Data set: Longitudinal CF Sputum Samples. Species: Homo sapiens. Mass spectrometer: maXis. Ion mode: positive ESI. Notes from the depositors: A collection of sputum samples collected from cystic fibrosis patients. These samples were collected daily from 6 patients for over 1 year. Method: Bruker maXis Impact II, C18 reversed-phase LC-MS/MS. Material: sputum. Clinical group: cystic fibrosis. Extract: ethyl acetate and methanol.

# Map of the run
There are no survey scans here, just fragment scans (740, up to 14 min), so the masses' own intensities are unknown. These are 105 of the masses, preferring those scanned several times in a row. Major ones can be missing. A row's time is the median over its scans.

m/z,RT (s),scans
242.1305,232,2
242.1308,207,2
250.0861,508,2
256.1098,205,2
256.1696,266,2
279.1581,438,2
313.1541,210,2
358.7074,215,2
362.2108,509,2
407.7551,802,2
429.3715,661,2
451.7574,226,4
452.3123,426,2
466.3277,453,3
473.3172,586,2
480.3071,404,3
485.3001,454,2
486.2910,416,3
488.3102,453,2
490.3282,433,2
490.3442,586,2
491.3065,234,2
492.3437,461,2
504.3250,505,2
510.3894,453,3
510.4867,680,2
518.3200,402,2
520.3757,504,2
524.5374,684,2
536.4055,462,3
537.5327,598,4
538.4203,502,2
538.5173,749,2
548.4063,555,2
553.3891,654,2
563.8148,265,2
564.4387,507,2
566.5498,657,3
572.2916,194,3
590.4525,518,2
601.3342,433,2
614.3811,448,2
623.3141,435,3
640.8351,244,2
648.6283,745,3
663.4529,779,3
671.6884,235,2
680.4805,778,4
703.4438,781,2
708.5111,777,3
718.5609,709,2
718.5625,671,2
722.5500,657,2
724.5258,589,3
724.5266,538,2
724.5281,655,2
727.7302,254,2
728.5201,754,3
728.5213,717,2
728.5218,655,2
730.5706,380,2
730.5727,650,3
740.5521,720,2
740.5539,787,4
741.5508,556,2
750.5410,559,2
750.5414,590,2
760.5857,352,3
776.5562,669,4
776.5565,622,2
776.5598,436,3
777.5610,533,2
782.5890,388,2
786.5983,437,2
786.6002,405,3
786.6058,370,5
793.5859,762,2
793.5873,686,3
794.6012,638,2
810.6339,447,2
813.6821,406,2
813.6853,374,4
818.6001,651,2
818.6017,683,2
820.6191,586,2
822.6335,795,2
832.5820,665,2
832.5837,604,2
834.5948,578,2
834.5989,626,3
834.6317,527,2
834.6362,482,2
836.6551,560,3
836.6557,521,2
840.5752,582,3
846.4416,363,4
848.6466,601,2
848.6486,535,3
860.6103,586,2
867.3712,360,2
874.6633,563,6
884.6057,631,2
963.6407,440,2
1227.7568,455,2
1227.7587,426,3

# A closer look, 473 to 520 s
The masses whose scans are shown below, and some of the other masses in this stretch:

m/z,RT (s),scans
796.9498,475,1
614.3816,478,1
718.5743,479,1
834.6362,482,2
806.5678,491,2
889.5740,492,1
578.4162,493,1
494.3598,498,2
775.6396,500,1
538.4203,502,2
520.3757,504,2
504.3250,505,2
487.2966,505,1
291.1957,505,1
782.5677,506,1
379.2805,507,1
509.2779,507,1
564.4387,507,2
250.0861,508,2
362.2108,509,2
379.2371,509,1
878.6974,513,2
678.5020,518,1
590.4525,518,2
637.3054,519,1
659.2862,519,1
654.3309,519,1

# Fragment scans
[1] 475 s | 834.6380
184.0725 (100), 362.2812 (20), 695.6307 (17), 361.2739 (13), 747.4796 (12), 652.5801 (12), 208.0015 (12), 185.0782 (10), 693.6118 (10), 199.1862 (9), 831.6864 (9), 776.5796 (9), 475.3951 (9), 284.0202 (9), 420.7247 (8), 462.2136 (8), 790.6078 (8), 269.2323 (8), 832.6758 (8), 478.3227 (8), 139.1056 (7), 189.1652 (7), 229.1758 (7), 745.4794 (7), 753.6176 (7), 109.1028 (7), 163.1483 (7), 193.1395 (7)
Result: Ion formula probably C49H89NO7P+. Estimated probability 0.81. Class: Glycerophospholipids. This scan alone may not settle the call.
Peak assignments:
- m/z 790.6078 C47H85NO6P+ (C2H4O lost)
- m/z 753.6176 C45H86O6P+ (C4H3NO lost)
- m/z 475.3951 C27H56O4P+
- m/z 362.2812 C19H41NO3P+
- m/z 361.2739 C23H37O3+
- m/z 189.1652 C14H21+
- m/z 163.1483 C12H19+
- m/z 109.1028 C8H13+

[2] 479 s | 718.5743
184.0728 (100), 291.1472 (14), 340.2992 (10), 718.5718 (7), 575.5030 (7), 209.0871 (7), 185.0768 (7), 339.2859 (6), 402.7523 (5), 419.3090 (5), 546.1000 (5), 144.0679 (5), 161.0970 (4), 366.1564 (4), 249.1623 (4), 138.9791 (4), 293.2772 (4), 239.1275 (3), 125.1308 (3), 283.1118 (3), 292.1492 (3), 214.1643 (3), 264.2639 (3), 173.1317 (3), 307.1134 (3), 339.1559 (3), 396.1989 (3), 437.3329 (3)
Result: Lipid: PC O-32:1 (C40H80NO7P, [M+H]+).
Peak assignments:
- m/z 718.5718 precursor
- m/z 340.2992 C24H38N+
- m/z 161.0970 C11H13O+
- m/z 138.9791 C2H4O5P+

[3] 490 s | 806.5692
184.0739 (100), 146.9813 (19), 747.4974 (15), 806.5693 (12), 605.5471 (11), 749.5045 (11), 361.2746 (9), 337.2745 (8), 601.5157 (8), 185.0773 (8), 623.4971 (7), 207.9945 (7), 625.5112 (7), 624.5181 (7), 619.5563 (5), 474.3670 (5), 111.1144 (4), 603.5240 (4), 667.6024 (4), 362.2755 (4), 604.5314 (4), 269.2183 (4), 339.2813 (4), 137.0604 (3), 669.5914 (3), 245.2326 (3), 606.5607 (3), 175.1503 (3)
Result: Likely formula C46H80NO8P ([M+H]+, ion C46H81NO8P+). Estimated probability 0.87. Class: Glycerophospholipids.
Peak assignments:
- m/z 806.5693 precursor
- m/z 747.4974 C43H72O8P+ (C3H9N lost)
- m/z 604.5314 C38H70NO4+
- m/z 361.2746 C23H37O3+
- m/z 337.2745 C21H37O3+

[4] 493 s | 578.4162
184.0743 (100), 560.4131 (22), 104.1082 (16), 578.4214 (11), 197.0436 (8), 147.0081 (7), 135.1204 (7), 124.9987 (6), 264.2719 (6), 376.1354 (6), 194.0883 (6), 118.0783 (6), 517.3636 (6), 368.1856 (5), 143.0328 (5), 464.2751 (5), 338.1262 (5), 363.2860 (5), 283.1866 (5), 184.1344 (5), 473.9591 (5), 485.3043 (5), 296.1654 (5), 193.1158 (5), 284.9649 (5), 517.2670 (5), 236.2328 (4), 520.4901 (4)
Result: lysophosphatidylcholine; LPC 22:1; C30H60NO7P; [M+H]+.
Peak assignments:
- m/z 578.4214 precursor
- m/z 560.4131 C30H59NO6P+ (H2O lost)
- m/z 517.3636 C28H54O6P+ (C2H7NO lost)
- m/z 464.2751 C22H43NO7P+ (C8H18 lost)
- m/z 368.1856 C15H31NO7P+
- m/z 264.2719 C18H34N+
- m/z 184.1344 C10H18NO2+
- m/z 143.0328 C6H7O4+
- m/z 124.9987 C2H6O4P+
- m/z 104.1082 C5H14NO+

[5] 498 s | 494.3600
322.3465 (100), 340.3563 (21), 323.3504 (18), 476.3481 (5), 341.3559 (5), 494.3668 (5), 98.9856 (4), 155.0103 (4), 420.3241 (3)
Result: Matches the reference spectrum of LPE O-20:1: C25H52NO6P, ion [M+H]+. (ether lysophosphatidylethanolamine).
Peak assignments:
- m/z 494.3668 precursor
- m/z 476.3481 C25H51NO5P+ (H2O lost)
- m/z 420.3241 C22H47NO4P+ (C3H6O2 lost)
- m/z 340.3563 C22H46NO+ (C3H7O5P lost)
- m/z 322.3465 C22H44N+ (C3H9O6P lost)
- m/z 155.0103 C3H8O5P+

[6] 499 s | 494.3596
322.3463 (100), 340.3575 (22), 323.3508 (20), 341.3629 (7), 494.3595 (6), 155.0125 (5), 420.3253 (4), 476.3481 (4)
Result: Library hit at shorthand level: LPE O-20:1 | C25H52NO6P | [M+H]+. Double-bond position and branching are not determined. Compound class: ether lysophosphatidylethanolamine.
Peak assignments:
- m/z 494.3595 precursor
- m/z 476.3481 C25H51NO5P+ (H2O lost)
- m/z 420.3253 C22H47NO4P+ (C3H6O2 lost)
- m/z 340.3575 C22H46NO+ (C3H7O5P lost)
- m/z 322.3463 C22H44N+ (C3H9O6P lost)

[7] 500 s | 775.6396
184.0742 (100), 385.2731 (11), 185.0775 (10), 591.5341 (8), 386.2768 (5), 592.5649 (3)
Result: Tentatively the lipid PC O-36:1 (C44H88NO7P, [M+H]+). The selected precursor is its M+1 isotope peak. Estimated probability 0.66.

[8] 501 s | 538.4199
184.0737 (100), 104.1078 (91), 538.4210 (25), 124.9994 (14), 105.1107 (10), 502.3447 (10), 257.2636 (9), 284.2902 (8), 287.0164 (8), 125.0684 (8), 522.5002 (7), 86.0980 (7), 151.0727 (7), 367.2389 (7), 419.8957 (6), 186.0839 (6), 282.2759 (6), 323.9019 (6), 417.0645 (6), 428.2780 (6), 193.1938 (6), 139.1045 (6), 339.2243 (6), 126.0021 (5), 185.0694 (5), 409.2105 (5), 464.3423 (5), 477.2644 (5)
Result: Tentatively the lipid LPC O-20:0 (C28H60NO6P, [M+H]+). This scan alone may not settle the call. Estimated probability 0.54.
Peak assignments:
- m/z 538.4210 precursor
- m/z 193.1938 C14H25+
- m/z 124.9994 C2H6O4P+
- m/z 104.1078 C5H14NO+
- m/z 86.0980 C5H12N+

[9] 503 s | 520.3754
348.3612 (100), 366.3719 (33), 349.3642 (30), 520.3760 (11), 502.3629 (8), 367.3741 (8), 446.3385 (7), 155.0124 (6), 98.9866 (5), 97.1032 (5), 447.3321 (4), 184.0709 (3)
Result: Probably LPE O-22:2, C27H54NO6P, as [M+H]+. Estimated probability 0.87.
Peak assignments:
- m/z 520.3760 precursor
- m/z 502.3629 C27H53NO5P+ (H2O lost)
- m/z 446.3385 C24H49NO4P+ (C3H6O2 lost)
- m/z 366.3719 C24H48NO+ (C3H7O5P lost)
- m/z 348.3612 C24H46N+ (C3H9O6P lost)
- m/z 97.1032 C7H13+

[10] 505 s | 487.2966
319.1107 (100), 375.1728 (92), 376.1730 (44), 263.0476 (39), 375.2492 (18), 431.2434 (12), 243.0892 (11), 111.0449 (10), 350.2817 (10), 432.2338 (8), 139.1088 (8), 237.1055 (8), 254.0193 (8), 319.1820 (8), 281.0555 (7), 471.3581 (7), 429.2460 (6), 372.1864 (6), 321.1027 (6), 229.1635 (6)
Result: Tentatively CC(C)(C)c1cc2c(c(C(C)(C)C)c1)OP(=O)(O)Oc1c(cc(C(C)(C)C)cc1C(C)(C)C)C2 (C29H43O4P, [M+H]+). Estimated probability 0.54.
Structure candidates for C29H43O4P [M+H]+, most likely first:
- CC(C)(C)c1cc2c(c(C(C)(C)C)c1)OP(=O)(O)Oc1c(cc(C(C)(C)C)cc1C(C)(C)C)C2 (0.54)
- not listed (0.46)
Peak assignments:
- m/z 375.1728 C21H28O4P+ (C8H16 lost)
- m/z 319.1107 C17H20O4P+ (C12H24 lost)

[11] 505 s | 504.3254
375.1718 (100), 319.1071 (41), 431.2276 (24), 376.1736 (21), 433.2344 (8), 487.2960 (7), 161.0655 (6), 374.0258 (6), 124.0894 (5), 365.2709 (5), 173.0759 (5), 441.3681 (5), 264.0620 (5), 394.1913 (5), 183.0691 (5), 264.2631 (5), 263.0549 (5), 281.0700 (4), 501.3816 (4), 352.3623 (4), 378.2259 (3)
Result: Comes out with scan 10, and the two masses fit one molecule, C29H43O4P, as [M+H]+ there and [M+NH4]+ here. So this ion is probably C29H47NO4P+.
Structure candidates for C29H43O4P [M+NH4]+, most likely first:
- CC(C)(C)c1cc2c(c(C(C)(C)C)c1)OP(=O)(O)Oc1c(cc(C(C)(C)C)cc1C(C)(C)C)C2 (0.49)
- not listed (0.51)
Peak assignments:
- m/z 487.2960 C29H44O4P+ (NH3 lost)
- m/z 375.1718 C21H28O4P+ (C8H19N lost)
- m/z 319.1071 C17H20O4P+ (C12H27N lost)

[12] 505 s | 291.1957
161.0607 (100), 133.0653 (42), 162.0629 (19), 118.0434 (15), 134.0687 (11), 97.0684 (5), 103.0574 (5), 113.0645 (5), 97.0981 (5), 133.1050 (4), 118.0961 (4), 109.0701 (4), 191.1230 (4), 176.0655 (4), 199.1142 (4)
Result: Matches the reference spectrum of Octinoxate. Formula C18H26O3, ion [M+H]+, structure CCCCC(CC)COC(=O)C=Cc1ccc(OC)cc1. Class: Phenylpropanoids and polyketides / Cinnamic acids and derivatives.
Peak assignments:
- m/z 161.0607 C10H9O2+ (C8H18O lost)
- m/z 133.0653 C9H9O+ (C9H18O2 lost)

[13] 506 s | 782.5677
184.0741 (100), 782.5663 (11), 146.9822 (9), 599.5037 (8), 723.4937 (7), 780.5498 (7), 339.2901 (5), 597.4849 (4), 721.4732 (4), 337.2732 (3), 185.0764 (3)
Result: Level 3: C42H82NO8P | [M+Na]+ | PC 34:1 or isomer.
Peak assignments:
- m/z 782.5663 precursor
- m/z 723.4937 C39H73NaO8P+ (C3H9N lost)
- m/z 146.9822 C2H5NaO4P+

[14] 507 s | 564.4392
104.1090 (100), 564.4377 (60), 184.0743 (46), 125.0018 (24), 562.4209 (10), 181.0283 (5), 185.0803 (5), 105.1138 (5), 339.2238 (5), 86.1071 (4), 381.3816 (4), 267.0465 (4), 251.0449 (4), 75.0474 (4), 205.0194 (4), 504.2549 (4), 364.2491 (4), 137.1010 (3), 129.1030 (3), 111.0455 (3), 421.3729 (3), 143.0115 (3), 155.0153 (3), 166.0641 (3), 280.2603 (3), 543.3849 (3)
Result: Tentatively the lipid LPC O-22:1 (C30H62NO6P, [M+H]+). Estimated probability 0.89.
Peak assignments:
- m/z 564.4377 precursor
- m/z 125.0018 C2H6O4P+
- m/z 104.1090 C5H14NO+

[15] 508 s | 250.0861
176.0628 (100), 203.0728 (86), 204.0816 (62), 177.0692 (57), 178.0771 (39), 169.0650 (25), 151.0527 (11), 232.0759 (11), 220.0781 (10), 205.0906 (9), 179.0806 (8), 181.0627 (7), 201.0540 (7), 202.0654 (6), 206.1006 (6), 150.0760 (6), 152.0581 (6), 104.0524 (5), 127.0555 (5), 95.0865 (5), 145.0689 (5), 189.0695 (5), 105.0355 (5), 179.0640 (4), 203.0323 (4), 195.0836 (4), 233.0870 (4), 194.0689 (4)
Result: Tentative: 2-Cyano-3,3-diphenylacrylic acid (C16H11NO2, [M+H]+), C(#N)C(C(=O)O)=C(c1ccccc1)c1ccccc1, or a close isomer.
Peak assignments:
- m/z 232.0759 C16H10NO+ (H2O lost)
- m/z 204.0816 C15H10N+ (CH2O2 lost)
- m/z 177.0692 C14H9+ (C2H3NO2 lost)
- m/z 105.0355 C7H5O+ (C9H7NO lost)

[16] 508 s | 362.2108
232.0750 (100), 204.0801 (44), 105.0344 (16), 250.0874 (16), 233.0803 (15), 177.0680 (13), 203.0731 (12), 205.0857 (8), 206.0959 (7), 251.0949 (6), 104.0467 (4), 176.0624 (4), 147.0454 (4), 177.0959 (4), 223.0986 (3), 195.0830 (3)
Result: Tentative: Octocrylene (C24H27NO2, [M+H]+), CCCCC(CC)COC(=O)C(C#N)=C(c1ccccc1)c1ccccc1, or a close isomer.
Peak assignments:
- m/z 250.0874 C16H12NO2+ (C8H16 lost)
- m/z 232.0750 C16H10NO+ (C8H18O lost)
- m/z 206.0959 C15H12N+ (C9H16O2 lost)
- m/z 204.0801 C15H10N+ (C9H18O2 lost)
- m/z 105.0344 C7H5O+

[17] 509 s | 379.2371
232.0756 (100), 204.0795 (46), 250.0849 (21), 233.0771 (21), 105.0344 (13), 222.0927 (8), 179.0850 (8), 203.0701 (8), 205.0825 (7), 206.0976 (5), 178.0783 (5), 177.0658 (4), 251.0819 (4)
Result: Comes out with scan 16, and together they fit one molecule, C24H27NO2, as [M+H]+ there and [M+NH4]+ here. [M+NH4]+ of C24H27NO2, probably Octocrylene, CCCCC(CC)COC(=O)C(C#N)=C(c1ccccc1)c1ccccc1. Some main peaks are unassigned, so the spectrum may be mixed.

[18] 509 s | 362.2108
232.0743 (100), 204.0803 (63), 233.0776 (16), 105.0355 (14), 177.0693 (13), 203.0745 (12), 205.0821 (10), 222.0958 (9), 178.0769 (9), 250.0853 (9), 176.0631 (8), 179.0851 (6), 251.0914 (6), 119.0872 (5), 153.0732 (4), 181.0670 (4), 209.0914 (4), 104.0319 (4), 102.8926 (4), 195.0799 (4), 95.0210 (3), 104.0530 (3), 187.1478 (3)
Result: Appears at about the same time as scan 17, and the two masses fit one molecule, C24H27NO2, as [M+NH4]+ there and [M+H]+ here. Tentative: Octocrylene (C24H27NO2, [M+H]+), CCCCC(CC)COC(=O)C(C#N)=C(c1ccccc1)c1ccccc1, or a close isomer. Class: Benzenoids > Benzene and substituted derivatives.
Peak assignments:
- m/z 250.0853 C16H12NO2+ (C8H16 lost)
- m/z 232.0743 C16H10NO+ (C8H18O lost)
- m/z 204.0803 C15H10N+ (C9H18O2 lost)
- m/z 177.0693 C14H9+ (C10H19NO2 lost)
- m/z 105.0355 C7H5O+

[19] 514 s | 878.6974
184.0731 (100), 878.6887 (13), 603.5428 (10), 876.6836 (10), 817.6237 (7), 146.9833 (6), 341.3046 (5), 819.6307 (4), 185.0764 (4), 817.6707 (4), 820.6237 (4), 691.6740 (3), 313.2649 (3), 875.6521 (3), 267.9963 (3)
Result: Probably PC O-44:5, C52H96NO7P, as [M+H]+. Estimated probability 0.75.
Peak assignments:
- m/z 819.6307 C49H88O7P+ (C3H9N lost)
- m/z 603.5428 C39H71O4+
- m/z 341.3046 C21H41O3+
- m/z 146.9833 C4H4O4P+

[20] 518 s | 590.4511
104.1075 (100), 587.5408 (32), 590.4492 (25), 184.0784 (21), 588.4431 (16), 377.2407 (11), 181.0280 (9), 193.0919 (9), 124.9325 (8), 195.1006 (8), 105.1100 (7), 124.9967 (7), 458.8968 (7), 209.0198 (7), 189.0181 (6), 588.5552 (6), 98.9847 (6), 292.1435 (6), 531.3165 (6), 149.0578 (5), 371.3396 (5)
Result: Tentatively the lipid LPC O-24:2 (C32H64NO6P, [M+H]+). Estimated probability 0.52.
Peak assignments:
- m/z 209.0198 C6H10O6P+
- m/z 195.1006 C11H15O3+
- m/z 104.1075 C5H14NO+
- m/z 98.9847 H4O4P+

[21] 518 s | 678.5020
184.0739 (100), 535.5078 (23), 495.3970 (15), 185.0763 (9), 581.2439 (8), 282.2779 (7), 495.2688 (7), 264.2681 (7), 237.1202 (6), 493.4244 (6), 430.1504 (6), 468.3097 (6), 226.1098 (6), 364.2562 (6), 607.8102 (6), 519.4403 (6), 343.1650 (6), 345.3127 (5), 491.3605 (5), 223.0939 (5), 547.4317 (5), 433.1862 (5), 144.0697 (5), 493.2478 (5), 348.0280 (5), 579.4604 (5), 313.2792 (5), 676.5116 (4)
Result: PC 28:0, C36H72NO8P, [M+H]+; phosphatidylcholine by its class-specific fragments.
Peak assignments:
- m/z 493.4244 C31H57O4+
- m/z 468.3097 C22H47NO7P+
- m/z 345.3127 C24H41O+
- m/z 282.2779 C18H36NO+
- m/z 264.2681 C18H34N+
- m/z 226.1098 C11H16NO4+

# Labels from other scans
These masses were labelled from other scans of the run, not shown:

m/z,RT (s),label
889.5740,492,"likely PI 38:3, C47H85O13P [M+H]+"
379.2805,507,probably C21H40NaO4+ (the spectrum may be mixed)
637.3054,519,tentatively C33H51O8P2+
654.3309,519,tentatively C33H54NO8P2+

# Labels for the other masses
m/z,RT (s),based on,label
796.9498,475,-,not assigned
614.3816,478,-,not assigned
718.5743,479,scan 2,"PC O-32:1, C40H80NO7P [M+H]+"
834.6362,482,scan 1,tentatively C49H89NO7P+
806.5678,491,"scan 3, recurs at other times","probably C46H80NO8P [M+H]+ (perhaps background, or a peak's tail)"
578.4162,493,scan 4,"LPC 22:1, C30H60NO7P [M+H]+"
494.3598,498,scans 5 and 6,"putatively LPE O-20:1, C25H52NO6P [M+H]+"
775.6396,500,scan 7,perhaps an isotope peak of C44H89NO7P+
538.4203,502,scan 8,"tentatively LPC O-20:0, C28H60NO6P [M+H]+"
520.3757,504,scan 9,"likely LPE O-22:2, C27H54NO6P [M+H]+"
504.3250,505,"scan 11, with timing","probably [M+NH4]+ of the molecule that gives 487.2966 (C29H43O4P), usually a lab contaminant"
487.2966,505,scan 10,"tentatively CC(C)(C)c1cc2c(c(C(C)(C)C)c1)OP(=O)(O)Oc1c(cc(C(C)(C)C)cc1C(C)(C)C)C2, C29H43O4P [M+H]+, usually a lab contaminant"
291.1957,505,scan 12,"putatively Octinoxate, C18H26O3 [M+H]+, usually a lab contaminant"
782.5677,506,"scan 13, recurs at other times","tentatively PC 34:1 or an isomer, C42H82NO8P [M+Na]+ (perhaps background, or a peak's tail)"
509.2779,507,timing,"probably [M+Na]+ of the molecule that gives 487.2966 (C29H43O4P), usually a lab contaminant"
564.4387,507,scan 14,"tentatively LPC O-22:1, C30H62NO6P [M+H]+"
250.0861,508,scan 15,"tentatively 2-Cyano-3,3-diphenylacrylic acid or an isomer, C16H11NO2 [M+H]+"
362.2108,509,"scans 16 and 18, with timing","probably [M+H]+ of the molecule that gives 379.2371 (likely Octocrylene), usually a lab contaminant"
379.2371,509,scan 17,"likely Octocrylene, C24H27NO2 [M+NH4]+ (the spectrum may be mixed), usually a lab contaminant"
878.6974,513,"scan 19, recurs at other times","likely PC O-44:5, C52H96NO7P [M+H]+ (perhaps background, or a peak's tail)"
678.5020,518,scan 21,"PC 28:0, C36H72NO8P [M+H]+"
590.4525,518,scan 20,"tentatively LPC O-24:2, C32H64NO6P [M+H]+"
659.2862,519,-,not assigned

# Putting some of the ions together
- At 505 s, 3 masses probably come from one molecule, tentatively CC(C)(C)c1cc2c(c(C(C)(C)C)c1)OP(=O)(O)Oc1c(cc(C(C)(C)C)cc1C(C)(C)C)C2 (C29H43O4P), usually a lab contaminant: 487.2966 [M+H]+, 509.2779 [M+Na]+ and 504.3250 [M+NH4]+.
- At 509 s, 2 masses probably come from one molecule, likely Octocrylene (C24H27NO2), usually a lab contaminant: 379.2371 [M+NH4]+ and 362.2108 [M+H]+.